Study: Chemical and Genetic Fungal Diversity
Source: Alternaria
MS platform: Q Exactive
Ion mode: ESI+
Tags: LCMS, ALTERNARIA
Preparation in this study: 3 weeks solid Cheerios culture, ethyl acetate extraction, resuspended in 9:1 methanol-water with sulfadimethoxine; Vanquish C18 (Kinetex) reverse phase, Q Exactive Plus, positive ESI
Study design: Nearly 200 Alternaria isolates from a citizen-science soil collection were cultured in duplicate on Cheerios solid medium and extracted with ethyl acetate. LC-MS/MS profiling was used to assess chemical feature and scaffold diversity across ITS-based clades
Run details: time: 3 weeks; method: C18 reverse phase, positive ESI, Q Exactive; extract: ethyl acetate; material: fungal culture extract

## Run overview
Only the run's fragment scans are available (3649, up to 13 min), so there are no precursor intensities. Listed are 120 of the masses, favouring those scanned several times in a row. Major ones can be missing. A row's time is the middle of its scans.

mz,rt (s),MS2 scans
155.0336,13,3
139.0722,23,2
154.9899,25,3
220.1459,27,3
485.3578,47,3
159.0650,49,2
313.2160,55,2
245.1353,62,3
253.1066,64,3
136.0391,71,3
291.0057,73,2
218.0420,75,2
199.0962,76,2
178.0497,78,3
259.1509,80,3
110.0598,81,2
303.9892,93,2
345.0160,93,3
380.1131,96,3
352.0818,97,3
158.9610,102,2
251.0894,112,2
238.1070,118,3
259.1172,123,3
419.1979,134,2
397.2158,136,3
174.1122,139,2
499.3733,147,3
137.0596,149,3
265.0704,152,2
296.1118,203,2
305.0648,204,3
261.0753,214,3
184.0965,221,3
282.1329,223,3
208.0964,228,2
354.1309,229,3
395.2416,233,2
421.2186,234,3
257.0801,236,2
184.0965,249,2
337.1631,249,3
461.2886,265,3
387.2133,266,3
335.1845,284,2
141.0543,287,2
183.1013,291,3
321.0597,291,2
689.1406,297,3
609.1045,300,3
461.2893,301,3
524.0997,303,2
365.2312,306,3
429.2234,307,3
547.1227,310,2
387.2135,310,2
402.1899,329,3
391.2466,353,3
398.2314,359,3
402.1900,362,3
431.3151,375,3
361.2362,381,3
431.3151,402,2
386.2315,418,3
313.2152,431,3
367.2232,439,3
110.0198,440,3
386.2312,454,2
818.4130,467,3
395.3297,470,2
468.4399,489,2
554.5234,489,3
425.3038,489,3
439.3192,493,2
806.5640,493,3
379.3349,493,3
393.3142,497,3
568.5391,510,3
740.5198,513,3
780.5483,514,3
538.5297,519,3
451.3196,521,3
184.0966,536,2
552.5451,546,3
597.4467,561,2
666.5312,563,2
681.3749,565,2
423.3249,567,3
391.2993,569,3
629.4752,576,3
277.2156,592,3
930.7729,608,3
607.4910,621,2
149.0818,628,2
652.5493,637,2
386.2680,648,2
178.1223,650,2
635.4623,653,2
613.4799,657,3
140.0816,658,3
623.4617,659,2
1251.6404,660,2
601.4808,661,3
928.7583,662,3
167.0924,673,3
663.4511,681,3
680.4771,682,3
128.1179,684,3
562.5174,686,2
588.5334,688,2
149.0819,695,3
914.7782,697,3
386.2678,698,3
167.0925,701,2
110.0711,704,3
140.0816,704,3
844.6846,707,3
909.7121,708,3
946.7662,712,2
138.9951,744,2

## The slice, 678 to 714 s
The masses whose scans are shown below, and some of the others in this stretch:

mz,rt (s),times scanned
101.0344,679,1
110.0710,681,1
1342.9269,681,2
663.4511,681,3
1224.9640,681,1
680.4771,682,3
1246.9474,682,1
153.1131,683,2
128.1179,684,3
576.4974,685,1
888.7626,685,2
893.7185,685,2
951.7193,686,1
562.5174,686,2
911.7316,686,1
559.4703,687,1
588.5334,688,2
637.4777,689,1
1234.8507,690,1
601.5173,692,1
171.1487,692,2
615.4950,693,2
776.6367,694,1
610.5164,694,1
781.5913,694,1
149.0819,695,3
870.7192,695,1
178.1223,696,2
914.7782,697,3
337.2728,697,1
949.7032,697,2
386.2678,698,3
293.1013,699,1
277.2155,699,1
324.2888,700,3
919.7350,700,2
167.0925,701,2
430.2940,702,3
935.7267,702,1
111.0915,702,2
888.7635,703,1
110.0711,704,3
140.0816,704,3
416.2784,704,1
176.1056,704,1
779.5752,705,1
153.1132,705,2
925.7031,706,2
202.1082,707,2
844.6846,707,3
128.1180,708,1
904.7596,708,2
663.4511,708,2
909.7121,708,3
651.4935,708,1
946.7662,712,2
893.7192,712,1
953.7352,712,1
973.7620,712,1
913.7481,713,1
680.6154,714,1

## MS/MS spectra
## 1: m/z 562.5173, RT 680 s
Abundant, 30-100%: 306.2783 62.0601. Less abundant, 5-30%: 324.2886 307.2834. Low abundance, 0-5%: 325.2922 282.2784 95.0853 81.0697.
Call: C36H68NO3+; most likely C36H67NO3 as [M+H]+. No structure assigned. Estimated probability 0.78.
Peaks: m/z 62.0601 C2H8NO+ | m/z 282.2784 C18H36NO+ | m/z 306.2783 C20H36NO+ | m/z 324.2886 C20H38NO2+
Structure candidates for C36H67NO3 [M+H]+, most likely first: CCCCCC=CCC=CCCCCCCCC(=O)NCCOC(=O)CCCCCCCCCCCCCCC (in silico), p=0.15 | N-hexadecanoyl-N-(2-hydroxyethyl)octadeca-9,12-dienamide, CCCCCC=CCC=CCCCCCCCC(=O)N(CCO)C(=O)CCCCCCCCCCCCCCC, p=0.07 | 2-(hexadecanoylamino)ethyl (9Z,12Z)-octadeca-9,12-dienoate, CCCCCC=CCC=CCCCCCCCC(=O)OCCNC(=O)CCCCCCCCCCCCCCC, p=0.06 | not listed, p=0.72

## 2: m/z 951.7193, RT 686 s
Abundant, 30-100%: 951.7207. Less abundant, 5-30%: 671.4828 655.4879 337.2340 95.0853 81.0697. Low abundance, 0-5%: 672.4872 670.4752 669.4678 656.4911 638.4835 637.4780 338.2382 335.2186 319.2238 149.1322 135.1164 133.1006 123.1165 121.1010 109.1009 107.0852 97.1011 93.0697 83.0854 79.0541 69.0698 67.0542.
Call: Low-mass fragments fit 149.1322 C11H17+, 135.1164 C10H15+, 133.1006 C10H13+, 123.1165 C9H15+, 109.1009 C8H13+, 107.0852 C8H11+, 97.1011 C7H13+, 95.0853 C7H11+, 93.0697 C7H9+, 83.0854 C6H11+, 81.0697 C6H9+, 79.0541 C6H7+, 69.0698 C5H9+, 67.0542 C5H7+. Formula: undetermined. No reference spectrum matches.

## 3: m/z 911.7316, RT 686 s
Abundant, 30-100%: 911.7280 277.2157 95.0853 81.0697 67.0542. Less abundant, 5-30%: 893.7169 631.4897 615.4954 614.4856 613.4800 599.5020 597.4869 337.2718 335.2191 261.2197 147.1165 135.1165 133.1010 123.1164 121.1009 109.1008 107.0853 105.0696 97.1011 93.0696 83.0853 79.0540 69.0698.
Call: Ion formula probably C55H100NaO8+.
Peaks: m/z 67.0542 C5H7+ | m/z 69.0698 C5H9+ | m/z 79.0540 C6H7+ | m/z 81.0697 C6H9+ | m/z 83.0853 C6H11+ | m/z 93.0696 C7H9+ | m/z 95.0853 C7H11+ | m/z 97.1011 C7H13+ | m/z 105.0696 C8H9+ | m/z 107.0853 C8H11+ | m/z 109.1008 C8H13+ | m/z 123.1164 C9H15+ | m/z 133.1010 C10H13+ | m/z 135.1165 C10H15+ | m/z 147.1165 C11H15+ | m/z 277.2157 C18H29O2+ | m/z 335.2191 C18H32NaO4+ | m/z 337.2718 C19H38NaO3+ | m/z 597.4869 C39H65O4+ | m/z 893.7169 C55H98NaO7+ (loss of H2O) | m/z 911.7280 precursor

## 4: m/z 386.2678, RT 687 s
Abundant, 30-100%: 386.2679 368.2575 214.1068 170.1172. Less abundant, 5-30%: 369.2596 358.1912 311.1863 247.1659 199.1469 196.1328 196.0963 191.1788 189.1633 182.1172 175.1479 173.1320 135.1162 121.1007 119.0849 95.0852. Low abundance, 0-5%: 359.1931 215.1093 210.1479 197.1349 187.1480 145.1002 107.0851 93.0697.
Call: C24H36NO3+; most likely C24H35NO3 as [M+H]+. No structure assigned. Estimated probability 0.91.
Peaks: m/z 95.0852 C7H11+ | m/z 119.0849 C9H11+ | m/z 135.1162 C10H15+ | m/z 170.1172 C9H16NO2+ | m/z 173.1320 C13H17+ | m/z 175.1479 C13H19+ | m/z 182.1172 C10H16NO2+ | m/z 189.1633 C14H21+ (loss of C10H15NO3) | m/z 191.1788 C14H23+ (loss of C10H13NO3) | m/z 196.0963 C10H14NO3+ (loss of C14H22) | m/z 196.1328 C11H18NO2+ (loss of C13H18O) | m/z 199.1469 C15H19+ (loss of C9H17NO3) | m/z 368.2575 C24H34NO2+ (loss of H2O) | m/z 386.2679 precursor

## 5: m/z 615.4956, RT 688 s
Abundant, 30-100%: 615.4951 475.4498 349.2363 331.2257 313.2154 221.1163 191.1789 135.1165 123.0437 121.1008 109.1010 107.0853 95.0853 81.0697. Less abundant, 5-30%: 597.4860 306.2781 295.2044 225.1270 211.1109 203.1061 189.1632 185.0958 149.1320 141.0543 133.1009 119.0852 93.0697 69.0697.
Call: C39H67O5+; most likely C39H66O5 as [M+H]+. No structure assigned. A better scan would help confirm this. Estimated probability 0.75.
Peaks: m/z 69.0697 C5H9+ | m/z 81.0697 C6H9+ | m/z 93.0697 C7H9+ | m/z 95.0853 C7H11+ | m/z 107.0853 C8H11+ | m/z 109.1010 C8H13+ | m/z 119.0852 C9H11+ | m/z 123.0437 C7H7O2+ | m/z 133.1009 C10H13+ | m/z 135.1165 C10H15+ | m/z 141.0543 C7H9O3+ | m/z 149.1320 C11H17+ | m/z 185.0958 C13H13O+ | m/z 189.1632 C14H21+ | m/z 191.1789 C14H23+ | m/z 203.1061 C13H15O2+ | m/z 211.1109 C15H15O+ | m/z 221.1163 C13H17O3+ | m/z 225.1270 C16H17O+ | m/z 295.2044 C21H27O+ | m/z 313.2154 C21H29O2+ | m/z 331.2257 C21H31O3+ | m/z 349.2363 C21H33O4+ | m/z 475.4498 C32H59O2+ (loss of C7H8O3) | m/z 597.4860 C39H65O4+ (loss of H2O) | m/z 615.4951 precursor

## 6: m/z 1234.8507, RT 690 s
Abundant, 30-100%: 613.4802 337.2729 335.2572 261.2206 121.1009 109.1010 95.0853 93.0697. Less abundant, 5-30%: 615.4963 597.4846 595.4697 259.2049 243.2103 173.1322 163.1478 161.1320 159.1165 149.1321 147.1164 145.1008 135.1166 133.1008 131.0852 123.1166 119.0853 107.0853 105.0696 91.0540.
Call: Ion formula probably C64H125NNaO17S+. This ion alone may not settle the call. Estimated probability 0.75.
Peaks: m/z 91.0540 C7H7+ | m/z 93.0697 C7H9+ | m/z 95.0853 C7H11+ | m/z 105.0696 C8H9+ | m/z 107.0853 C8H11+ | m/z 109.1010 C8H13+ | m/z 119.0853 C9H11+ | m/z 123.1166 C9H15+ | m/z 131.0852 C10H11+ | m/z 133.1008 C10H13+ | m/z 135.1166 C10H15+ | m/z 145.1008 C11H13+ | m/z 147.1164 C11H15+ | m/z 149.1321 C11H17+ | m/z 159.1165 C12H15+ | m/z 161.1320 C12H17+ | m/z 163.1478 C12H19+ | m/z 173.1322 C13H17+ | m/z 243.2103 C18H27+ | m/z 259.2049 C18H27O+ | m/z 261.2206 C18H29O+ | m/z 335.2572 C21H35O3+ | m/z 337.2729 C21H37O3+

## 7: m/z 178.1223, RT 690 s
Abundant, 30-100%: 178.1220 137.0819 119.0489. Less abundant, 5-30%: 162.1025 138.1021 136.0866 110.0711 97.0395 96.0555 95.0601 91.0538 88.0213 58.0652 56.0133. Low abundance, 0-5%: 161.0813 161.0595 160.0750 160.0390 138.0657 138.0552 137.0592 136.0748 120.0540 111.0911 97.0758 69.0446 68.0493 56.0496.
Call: C11H16NO+; most likely C11H16NO as [M]+. No structure assigned.

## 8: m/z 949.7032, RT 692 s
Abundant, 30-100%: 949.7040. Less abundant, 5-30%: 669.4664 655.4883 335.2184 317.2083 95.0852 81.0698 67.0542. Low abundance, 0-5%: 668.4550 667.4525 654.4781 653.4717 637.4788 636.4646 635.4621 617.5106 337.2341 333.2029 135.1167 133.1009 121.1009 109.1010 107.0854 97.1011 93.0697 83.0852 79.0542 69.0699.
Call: Low-mass fragments fit 135.1167 C10H15+, 133.1009 C10H13+, 109.1010 C8H13+, 107.0854 C8H11+, 97.1011 C7H13+, 95.0852 C7H11+, 93.0697 C7H9+, 83.0852 C6H11+, 81.0698 C6H9+, 79.0542 C6H7+, 69.0699 C5H9+, 67.0542 C5H7+. Formula: undetermined. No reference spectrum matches.

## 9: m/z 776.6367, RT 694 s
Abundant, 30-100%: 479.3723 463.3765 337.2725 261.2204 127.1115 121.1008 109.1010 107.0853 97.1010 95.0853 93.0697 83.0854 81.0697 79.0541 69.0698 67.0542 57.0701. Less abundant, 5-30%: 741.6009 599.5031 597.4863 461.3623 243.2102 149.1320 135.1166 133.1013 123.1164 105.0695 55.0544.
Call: Losses from the precursor: H2O + NH3 to 741.6009. Low-mass fragments fit 149.1320 C11H17+, 135.1166 C10H15+, 133.1013 C10H13+, 127.1115 C8H15O+, 123.1164 C9H15+, 109.1010 C8H13+, 107.0853 C8H11+, 105.0695 C8H9+, 97.1010 C7H13+, 95.0853 C7H11+, 93.0697 C7H9+, 83.0854 C6H11+, 81.0697 C6H9+, 79.0541 C6H7+, 69.0698 C5H9+, 67.0542 C5H7+, 57.0701 C4H9+, 55.0544 C4H7+. Formula: undetermined. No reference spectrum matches.

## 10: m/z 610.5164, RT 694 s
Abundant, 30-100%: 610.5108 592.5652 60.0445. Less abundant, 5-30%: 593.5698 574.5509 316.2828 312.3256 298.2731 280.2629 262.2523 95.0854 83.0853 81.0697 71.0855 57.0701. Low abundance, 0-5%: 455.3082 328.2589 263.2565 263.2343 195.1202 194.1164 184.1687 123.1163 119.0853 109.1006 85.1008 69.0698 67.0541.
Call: Low-mass fragments fit 123.1163 C9H15+, 119.0853 C9H11+, 109.1006 C8H13+, 95.0854 C7H11+, 85.1008 C6H13+, 83.0853 C6H11+, 81.0697 C6H9+, 71.0855 C5H11+, 69.0698 C5H9+, 67.0541 C5H7+, 60.0445 C2H6NO+, 57.0701 C4H9+. Formula: undetermined. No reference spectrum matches.

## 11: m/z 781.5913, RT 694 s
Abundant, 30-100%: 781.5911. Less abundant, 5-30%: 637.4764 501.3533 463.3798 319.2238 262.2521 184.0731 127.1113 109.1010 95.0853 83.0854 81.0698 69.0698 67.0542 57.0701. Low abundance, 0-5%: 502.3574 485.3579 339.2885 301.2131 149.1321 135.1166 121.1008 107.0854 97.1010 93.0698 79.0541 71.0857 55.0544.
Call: Low-mass fragments fit 149.1321 C11H17+, 135.1166 C10H15+, 127.1113 C8H15O+, 109.1010 C8H13+, 107.0854 C8H11+, 97.1010 C7H13+, 95.0853 C7H11+, 93.0698 C7H9+, 83.0854 C6H11+, 81.0698 C6H9+, 79.0541 C6H7+, 71.0857 C5H11+, 69.0698 C5H9+, 67.0542 C5H7+, 57.0701 C4H9+, 55.0544 C4H7+. Formula: undetermined. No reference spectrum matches.

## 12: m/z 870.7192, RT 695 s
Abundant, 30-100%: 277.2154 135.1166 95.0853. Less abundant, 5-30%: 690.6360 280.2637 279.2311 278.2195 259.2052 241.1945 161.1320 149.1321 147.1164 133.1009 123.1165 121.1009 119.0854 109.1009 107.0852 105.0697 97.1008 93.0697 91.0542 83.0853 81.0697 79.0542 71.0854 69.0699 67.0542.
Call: Low-mass fragments fit 161.1320 C12H17+, 149.1321 C11H17+, 147.1164 C11H15+, 135.1166 C10H15+, 133.1009 C10H13+, 123.1165 C9H15+, 119.0854 C9H11+, 109.1009 C8H13+, 107.0852 C8H11+, 105.0697 C8H9+, 97.1008 C7H13+, 95.0853 C7H11+, 93.0697 C7H9+, 91.0542 C7H7+, 83.0853 C6H11+, 81.0697 C6H9+, 79.0542 C6H7+, 71.0854 C5H11+, 69.0699 C5H9+, 67.0542 C5H7+. Formula: undetermined. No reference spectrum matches.

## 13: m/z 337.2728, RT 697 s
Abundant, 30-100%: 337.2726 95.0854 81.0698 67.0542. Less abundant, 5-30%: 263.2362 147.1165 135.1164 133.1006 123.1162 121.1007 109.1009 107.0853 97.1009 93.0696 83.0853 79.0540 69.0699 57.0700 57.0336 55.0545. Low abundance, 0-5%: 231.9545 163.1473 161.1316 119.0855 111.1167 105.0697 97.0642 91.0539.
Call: The ion is C21H37O3+. Estimated probability 1.00.
Peaks: m/z 55.0545 C4H7+ | m/z 57.0336 C3H5O+ | m/z 57.0700 C4H9+ | m/z 67.0542 C5H7+ | m/z 69.0699 C5H9+ | m/z 79.0540 C6H7+ | m/z 81.0698 C6H9+ | m/z 83.0853 C6H11+ | m/z 91.0539 C7H7+ | m/z 93.0696 C7H9+ | m/z 95.0854 C7H11+ | m/z 97.0642 C6H9O+ | m/z 97.1009 C7H13+ | m/z 105.0697 C8H9+ | m/z 107.0853 C8H11+ | m/z 109.1009 C8H13+ | m/z 111.1167 C8H15+ | m/z 119.0855 C9H11+ | m/z 123.1162 C9H15+ | m/z 133.1006 C10H13+ | m/z 135.1164 C10H15+ | m/z 147.1165 C11H15+ (loss of C10H22O3) | m/z 161.1316 C12H17+ (loss of C9H20O3) | m/z 163.1473 C12H19+ (loss of C9H18O3) | m/z 263.2362 C18H31O+ (loss of C3H6O2) | m/z 337.2726 precursor

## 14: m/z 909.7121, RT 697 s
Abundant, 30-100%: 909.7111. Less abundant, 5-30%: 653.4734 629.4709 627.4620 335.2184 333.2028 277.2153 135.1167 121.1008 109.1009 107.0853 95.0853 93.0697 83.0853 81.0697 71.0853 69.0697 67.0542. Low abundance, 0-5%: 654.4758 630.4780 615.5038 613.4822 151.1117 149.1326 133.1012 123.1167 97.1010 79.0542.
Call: Ion formula probably C55H98NaO8+.
Peaks: m/z 67.0542 C5H7+ | m/z 69.0697 C5H9+ | m/z 71.0853 C5H11+ | m/z 79.0542 C6H7+ | m/z 81.0697 C6H9+ | m/z 83.0853 C6H11+ | m/z 93.0697 C7H9+ | m/z 95.0853 C7H11+ | m/z 97.1010 C7H13+ | m/z 107.0853 C8H11+ | m/z 109.1009 C8H13+ | m/z 123.1167 C9H15+ | m/z 133.1012 C10H13+ | m/z 135.1167 C10H15+ | m/z 149.1326 C11H17+ | m/z 151.1117 C10H15O+ | m/z 277.2153 C18H29O2+ | m/z 333.2028 C18H30NaO4+ | m/z 335.2184 C18H32NaO4+ | m/z 613.4822 C39H65O5+ | m/z 627.4620 C39H63O6+ | m/z 653.4734 C39H66NaO6+ | m/z 909.7111 precursor

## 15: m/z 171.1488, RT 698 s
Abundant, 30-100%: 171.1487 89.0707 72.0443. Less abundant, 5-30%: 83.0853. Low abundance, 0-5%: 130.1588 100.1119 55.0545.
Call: C9H19N2O+; most likely C9H18N2O as [M+H]+. No structure assigned. Estimated probability 0.90.
Peaks: m/z 72.0443 C3H6NO+ (loss of C6H13N) | m/z 83.0853 C6H11+ (loss of C3H8N2O) | m/z 89.0707 C3H9N2O+ (loss of C6H10) | m/z 171.1487 precursor
Structure candidates for C9H18N2O [M+H]+, most likely first: 3-Cyclohexyl-1,1-dimethylurea, CN(C)C(=O)NC1CCCCC1, p=0.28 | not listed, p=0.72

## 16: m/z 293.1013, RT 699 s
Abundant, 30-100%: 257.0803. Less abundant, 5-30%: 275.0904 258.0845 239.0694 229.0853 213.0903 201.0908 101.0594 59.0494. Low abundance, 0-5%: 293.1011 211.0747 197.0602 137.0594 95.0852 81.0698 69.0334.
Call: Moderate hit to Altenuene, COc1cc(O)c2c(c1)C1=CC(O)C(O)CC1(C)OC2=O; C15H16O6 as [M+H]+. The formula is firmer than the structure.
Peaks: m/z 69.0334 C4H5O+ | m/z 201.0908 C13H13O2+ (loss of C2H4O4) | m/z 211.0747 C14H11O2+ | m/z 213.0903 C14H13O2+ (loss of CH4O4) | m/z 229.0853 C14H13O3+ (loss of CH2O2 + H2O) | m/z 239.0694 C15H11O3+ (loss of 3 H2O) | m/z 257.0803 C15H13O4+ (loss of 2 H2O) | m/z 275.0904 C15H15O5+ (loss of H2O) | m/z 293.1011 precursor

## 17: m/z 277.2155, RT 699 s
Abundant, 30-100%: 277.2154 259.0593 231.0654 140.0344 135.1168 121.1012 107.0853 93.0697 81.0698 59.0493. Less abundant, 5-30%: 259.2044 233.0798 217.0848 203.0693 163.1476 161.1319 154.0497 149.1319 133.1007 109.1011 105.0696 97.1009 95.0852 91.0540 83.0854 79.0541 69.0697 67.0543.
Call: The ion is C18H29O2+. Estimated probability 1.00.
Peaks: m/z 59.0493 C3H7O+ | m/z 67.0543 C5H7+ | m/z 69.0697 C5H9+ | m/z 79.0541 C6H7+ (loss of C12H22O2) | m/z 81.0698 C6H9+ (loss of C12H20O2) | m/z 83.0854 C6H11+ (loss of C12H18O2) | m/z 91.0540 C7H7+ (loss of C11H22O2) | m/z 93.0697 C7H9+ (loss of C11H20O2) | m/z 95.0852 C7H11+ (loss of C11H18O2) | m/z 97.1009 C7H13+ (loss of C11H16O2) | m/z 105.0696 C8H9+ (loss of C10H20O2) | m/z 107.0853 C8H11+ (loss of C10H18O2) | m/z 109.1011 C8H13+ (loss of C10H16O2) | m/z 133.1007 C10H13+ (loss of C8H16O2) | m/z 135.1168 C10H15+ (loss of C8H14O2) | m/z 149.1319 C11H17+ (loss of C7H12O2) | m/z 161.1319 C12H17+ (loss of C6H12O2) | m/z 163.1476 C12H19+ (loss of C6H10O2) | m/z 259.2044 C18H27O+ (loss of H2O) | m/z 277.2154 precursor

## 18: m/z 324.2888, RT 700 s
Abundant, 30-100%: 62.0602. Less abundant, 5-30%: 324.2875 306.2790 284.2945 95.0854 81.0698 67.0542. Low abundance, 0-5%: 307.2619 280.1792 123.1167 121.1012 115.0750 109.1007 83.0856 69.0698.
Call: Lipid NAE 18:2 (C20H37NO2, [M+H]+); chains and positions are not fixed. Estimated probability 0.97.
Peaks: m/z 62.0602 C2H8NO+ | m/z 67.0542 C5H7+ | m/z 69.0698 C5H9+ | m/z 81.0698 C6H9+ | m/z 95.0854 C7H11+ | m/z 306.2790 C20H36NO+ (loss of H2O) | m/z 324.2875 precursor

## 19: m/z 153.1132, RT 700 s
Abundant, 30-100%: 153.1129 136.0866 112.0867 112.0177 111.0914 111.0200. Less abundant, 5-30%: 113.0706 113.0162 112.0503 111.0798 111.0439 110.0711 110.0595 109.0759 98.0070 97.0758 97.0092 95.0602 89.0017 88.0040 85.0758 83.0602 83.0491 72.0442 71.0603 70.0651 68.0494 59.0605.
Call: The ion is C7H13N4+. Estimated probability 0.97.
Peaks: m/z 59.0605 C2H7N2+ (loss of C5H6N2) | m/z 68.0494 C4H6N+ (loss of C3H7N3) | m/z 70.0651 C4H8N+ (loss of C3H5N3) | m/z 71.0603 C3H7N2+ (loss of C4H6N2) | m/z 83.0602 C4H7N2+ (loss of C3H6N2) | m/z 85.0758 C4H9N2+ (loss of C3H4N2) | m/z 95.0602 C5H7N2+ (loss of C2H6N2) | m/z 97.0758 C5H9N2+ (loss of C2H4N2) | m/z 109.0759 C6H9N2+ (loss of CH4N2) | m/z 110.0711 C5H8N3+ (loss of C2H5N) | m/z 111.0914 C6H11N2+ (loss of CH2N2) | m/z 112.0867 C5H10N3+ (loss of C2H3N) | m/z 136.0866 C7H10N3+ (loss of NH3) | m/z 153.1129 precursor

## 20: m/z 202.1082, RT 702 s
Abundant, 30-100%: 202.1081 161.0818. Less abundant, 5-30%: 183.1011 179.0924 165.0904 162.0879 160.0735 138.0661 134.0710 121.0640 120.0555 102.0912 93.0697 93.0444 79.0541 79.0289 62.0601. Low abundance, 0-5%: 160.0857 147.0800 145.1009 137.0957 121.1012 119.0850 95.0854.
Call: The ion is C10H12N5+. Estimated probability 1.00.
Peaks: m/z 79.0289 C4H3N2+ (loss of C6H9N3) | m/z 79.0541 C6H7+ (loss of C4H5N5) | m/z 93.0444 C5H5N2+ (loss of C5H7N3) | m/z 93.0697 C7H9+ (loss of C3H3N5) | m/z 120.0555 C6H6N3+ (loss of C4H6N2) | m/z 134.0710 C7H8N3+ (loss of C3H4N2) | m/z 161.0818 C8H9N4+ (loss of C2H3N) | m/z 202.1081 precursor

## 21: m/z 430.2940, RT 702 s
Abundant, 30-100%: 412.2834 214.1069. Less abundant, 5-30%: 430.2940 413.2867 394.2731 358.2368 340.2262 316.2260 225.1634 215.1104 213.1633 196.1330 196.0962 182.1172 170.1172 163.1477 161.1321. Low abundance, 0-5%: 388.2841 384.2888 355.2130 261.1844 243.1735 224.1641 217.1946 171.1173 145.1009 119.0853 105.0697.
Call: [M+H]+ of C26H39NO4; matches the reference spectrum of C1C(C)CC(C)C2C1C=CC(C1(C)OC1C)C2C(=O)c1c(O)c(C(C)CC)n(C)c1O. No standard was run, so an isomer is possible.
Peaks: m/z 105.0697 C8H9+ | m/z 119.0853 C9H11+ | m/z 145.1009 C11H13+ | m/z 161.1321 C12H17+ | m/z 163.1477 C12H19+ | m/z 170.1172 C9H16NO2+ (piece *c1c(O)c(C(C)CC)n(C)c1O) | m/z 171.1173 C13H15+ | m/z 182.1172 C10H16NO2+ | m/z 196.0962 C10H14NO3+ (piece *C(=O)c1c(O)c(C(C)CC)n(C)c1O) | m/z 196.1330 C11H18NO2+ | m/z 213.1633 C16H21+ | m/z 214.1069 C10H16NO4+ | m/z 217.1946 C16H25+ | m/z 224.1641 C13H22NO2+ | m/z 225.1634 C17H21+ | m/z 243.1735 C17H23O+ (loss of C9H17NO3) | m/z 261.1844 C17H25O2+ (piece *C(=O)C1C2C(C)CC(C)CC2C=CC1C1(C)OC1C) | m/z 316.2260 C20H30NO2+ (loss of C6H10O2) | m/z 340.2262 C22H30NO2+ (loss of C4H10O2) | m/z 358.2368 C22H32NO3+ (piece *C1C=CC2CC(C)CC(C)C2C1C(=O)c1c(O)c(C(C)CC)n(C)c1O) | m/z 384.2888 C25H38NO2+ (loss of CH2O2) | m/z 388.2841 C24H38NO3+ (loss of C2H2O) | m/z 394.2731 C26H36NO2+ (loss of 2 H2O) | m/z 412.2834 C26H38NO3+ (loss of H2O) | m/z 430.2940 precursor

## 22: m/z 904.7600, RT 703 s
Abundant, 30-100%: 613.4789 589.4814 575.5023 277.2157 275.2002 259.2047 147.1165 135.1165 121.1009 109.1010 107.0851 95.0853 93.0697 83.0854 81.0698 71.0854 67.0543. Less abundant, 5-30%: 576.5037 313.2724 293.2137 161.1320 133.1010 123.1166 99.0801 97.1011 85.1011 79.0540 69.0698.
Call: The ion is C55H102NO8+. Estimated probability 0.96.
Peaks: m/z 67.0543 C5H7+ | m/z 69.0698 C5H9+ | m/z 71.0854 C5H11+ | m/z 79.0540 C6H7+ | m/z 81.0698 C6H9+ | m/z 83.0854 C6H11+ | m/z 85.1011 C6H13+ | m/z 93.0697 C7H9+ | m/z 95.0853 C7H11+ | m/z 97.1011 C7H13+ | m/z 99.0801 C6H11O+ | m/z 107.0851 C8H11+ | m/z 109.1010 C8H13+ | m/z 123.1166 C9H15+ | m/z 133.1010 C10H13+ | m/z 135.1165 C10H15+ | m/z 147.1165 C11H15+ | m/z 161.1320 C12H17+ | m/z 259.2047 C18H27O+ | m/z 275.2002 C18H27O2+ | m/z 277.2157 C18H29O2+ | m/z 293.2137 C21H27N+• | m/z 313.2724 C19H37O3+ | m/z 575.5023 C37H67O4+ | m/z 589.4814 C37H65O5+

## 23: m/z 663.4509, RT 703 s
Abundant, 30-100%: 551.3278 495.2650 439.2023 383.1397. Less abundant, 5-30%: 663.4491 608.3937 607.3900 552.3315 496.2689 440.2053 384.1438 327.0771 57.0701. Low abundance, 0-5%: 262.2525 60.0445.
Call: [M+H]+, C42H63O4P, CC(C)(C)c1ccc(OP(=O)(Oc2ccc(C(C)(C)C)cc2C(C)(C)C)Oc2ccc(C(C)(C)C)cc2C(C)(C)C)c(C(C)(C)C)c1, Tris(2,4-di-tert-butylphenyl)phosphate [level 2].
Peaks: m/z 327.0771 C18H16O4P+ | m/z 383.1397 C22H24O4P+ | m/z 439.2023 C26H32O4P+ | m/z 495.2650 C30H40O4P+ (loss of C12H24) | m/z 551.3278 C34H48O4P+ (loss of C8H16) | m/z 607.3900 C38H56O4P+ (loss of C4H8) | m/z 663.4491 precursor

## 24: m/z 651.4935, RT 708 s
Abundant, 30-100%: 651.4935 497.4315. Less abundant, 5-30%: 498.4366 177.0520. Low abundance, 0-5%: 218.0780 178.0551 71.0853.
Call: The ion is C40H68NaO5+. This ion alone may not settle the call. Estimated probability 0.91.
Peaks: m/z 177.0520 C8H10NaO3+ | m/z 497.4315 C32H58NaO2+ (loss of C8H10O3) | m/z 651.4935 precursor

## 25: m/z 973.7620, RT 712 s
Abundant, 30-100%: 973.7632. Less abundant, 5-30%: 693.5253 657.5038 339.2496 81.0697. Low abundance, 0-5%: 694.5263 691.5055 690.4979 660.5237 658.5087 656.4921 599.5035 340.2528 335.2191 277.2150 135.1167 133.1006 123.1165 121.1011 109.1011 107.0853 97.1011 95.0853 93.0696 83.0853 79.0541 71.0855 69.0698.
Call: Ion formula probably C57H106NaO10+.
Peaks: m/z 69.0698 C5H9+ | m/z 71.0855 C5H11+ | m/z 79.0541 C6H7+ | m/z 81.0697 C6H9+ | m/z 83.0853 C6H11+ | m/z 93.0696 C7H9+ | m/z 95.0853 C7H11+ | m/z 97.1011 C7H13+ | m/z 107.0853 C8H11+ | m/z 109.1011 C8H13+ | m/z 123.1165 C9H15+ | m/z 133.1006 C10H13+ | m/z 135.1167 C10H15+ | m/z 335.2191 C18H32NaO4+ | m/z 339.2496 C18H36NaO4+ | m/z 599.5035 C39H67O4+ | m/z 657.5038 C39H70NaO6+ | m/z 693.5253 C39H74NaO8+ | m/z 973.7632 precursor

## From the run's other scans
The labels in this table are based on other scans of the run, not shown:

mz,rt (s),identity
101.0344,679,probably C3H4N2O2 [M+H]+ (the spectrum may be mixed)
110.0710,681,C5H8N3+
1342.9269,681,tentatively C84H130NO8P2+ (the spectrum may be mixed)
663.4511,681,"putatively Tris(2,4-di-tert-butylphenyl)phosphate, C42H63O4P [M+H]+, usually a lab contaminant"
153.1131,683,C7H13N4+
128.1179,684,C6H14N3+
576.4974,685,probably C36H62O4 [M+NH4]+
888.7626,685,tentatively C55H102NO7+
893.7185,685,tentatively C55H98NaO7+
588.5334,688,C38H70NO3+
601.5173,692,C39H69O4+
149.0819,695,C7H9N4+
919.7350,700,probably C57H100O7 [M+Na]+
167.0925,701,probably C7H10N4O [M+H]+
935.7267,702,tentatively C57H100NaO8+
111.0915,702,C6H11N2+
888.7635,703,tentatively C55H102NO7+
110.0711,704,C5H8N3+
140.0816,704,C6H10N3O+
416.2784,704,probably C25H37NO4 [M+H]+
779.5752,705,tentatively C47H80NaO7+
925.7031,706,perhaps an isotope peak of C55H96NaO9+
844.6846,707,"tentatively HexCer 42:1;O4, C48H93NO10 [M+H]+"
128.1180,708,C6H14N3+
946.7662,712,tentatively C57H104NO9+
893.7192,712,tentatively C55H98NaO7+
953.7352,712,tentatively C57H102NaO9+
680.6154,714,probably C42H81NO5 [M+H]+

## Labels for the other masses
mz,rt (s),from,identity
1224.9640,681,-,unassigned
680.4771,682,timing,"probably [M+NH4]+ of the molecule that gives 663.4511 (putatively Tris(2,4-di-tert-butylphenyl)phosphate), usually a lab contaminant"
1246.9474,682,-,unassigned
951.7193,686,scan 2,unassigned
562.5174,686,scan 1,probably C36H67NO3 [M+H]+
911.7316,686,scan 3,tentatively C55H100NaO8+
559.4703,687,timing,probably [M+H]+ of the molecule that gives 576.4974 (C36H62O4)
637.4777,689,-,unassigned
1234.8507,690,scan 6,tentatively C64H125NNaO17S+
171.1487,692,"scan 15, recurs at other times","probably C9H18N2O [M+H]+ (perhaps background, or a peak's tail)"
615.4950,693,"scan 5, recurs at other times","probably C39H66O5 [M+H]+ (perhaps background, or a peak's tail)"
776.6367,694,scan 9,unassigned
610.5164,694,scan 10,unassigned
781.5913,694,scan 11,unassigned
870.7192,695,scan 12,unassigned
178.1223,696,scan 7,probably C11H16NO [M]+
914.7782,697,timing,probably [M+NH4]+ of the molecule that gives 919.7350 (C57H100O7)
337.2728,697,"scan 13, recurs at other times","C21H37O3+ (perhaps background, or a peak's tail)"
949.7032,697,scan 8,unassigned
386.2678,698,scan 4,probably C24H35NO3 [M+H]+
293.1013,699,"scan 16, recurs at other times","tentatively Altenuene or an isomer, C15H16O6 [M+H]+ (perhaps background, or a peak's tail)"
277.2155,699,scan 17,C18H29O2+
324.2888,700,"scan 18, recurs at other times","NAE 18:2, C20H37NO2 [M+H]+ (perhaps background, or a peak's tail)"
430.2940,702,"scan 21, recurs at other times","putatively CCC(C)c1c(O)c(C(=O)C2C3C(C)CC(C)CC3C=CC2C2(C)OC2C)c(O)n1C, C26H39NO4 [M+H]+ (perhaps background, or a peak's tail)"
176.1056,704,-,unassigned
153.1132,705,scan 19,C7H13N4+
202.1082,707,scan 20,C10H12N5+
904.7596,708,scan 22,C55H102NO8+
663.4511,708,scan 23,"putatively Tris(2,4-di-tert-butylphenyl)phosphate, C42H63O4P [M+H]+, usually a lab contaminant"
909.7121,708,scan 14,tentatively C55H98NaO8+
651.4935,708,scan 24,probably C40H68NaO5+
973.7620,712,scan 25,tentatively C57H106NaO10+
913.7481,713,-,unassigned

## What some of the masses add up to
- At 681 s, 2 masses probably come from one molecule, putatively Tris(2,4-di-tert-butylphenyl)phosphate (C42H63O4P), usually a lab contaminant: 663.4511 [M+H]+ and 680.4771 [M+NH4]+.
- At 685 s, 2 masses probably come from one molecule, C36H62O4: 576.4974 [M+NH4]+ and 559.4703 [M+H]+.
- At 700 s, 2 masses probably come from one molecule, C57H100O7: 919.7350 [M+Na]+ and 914.7782 [M+NH4]+.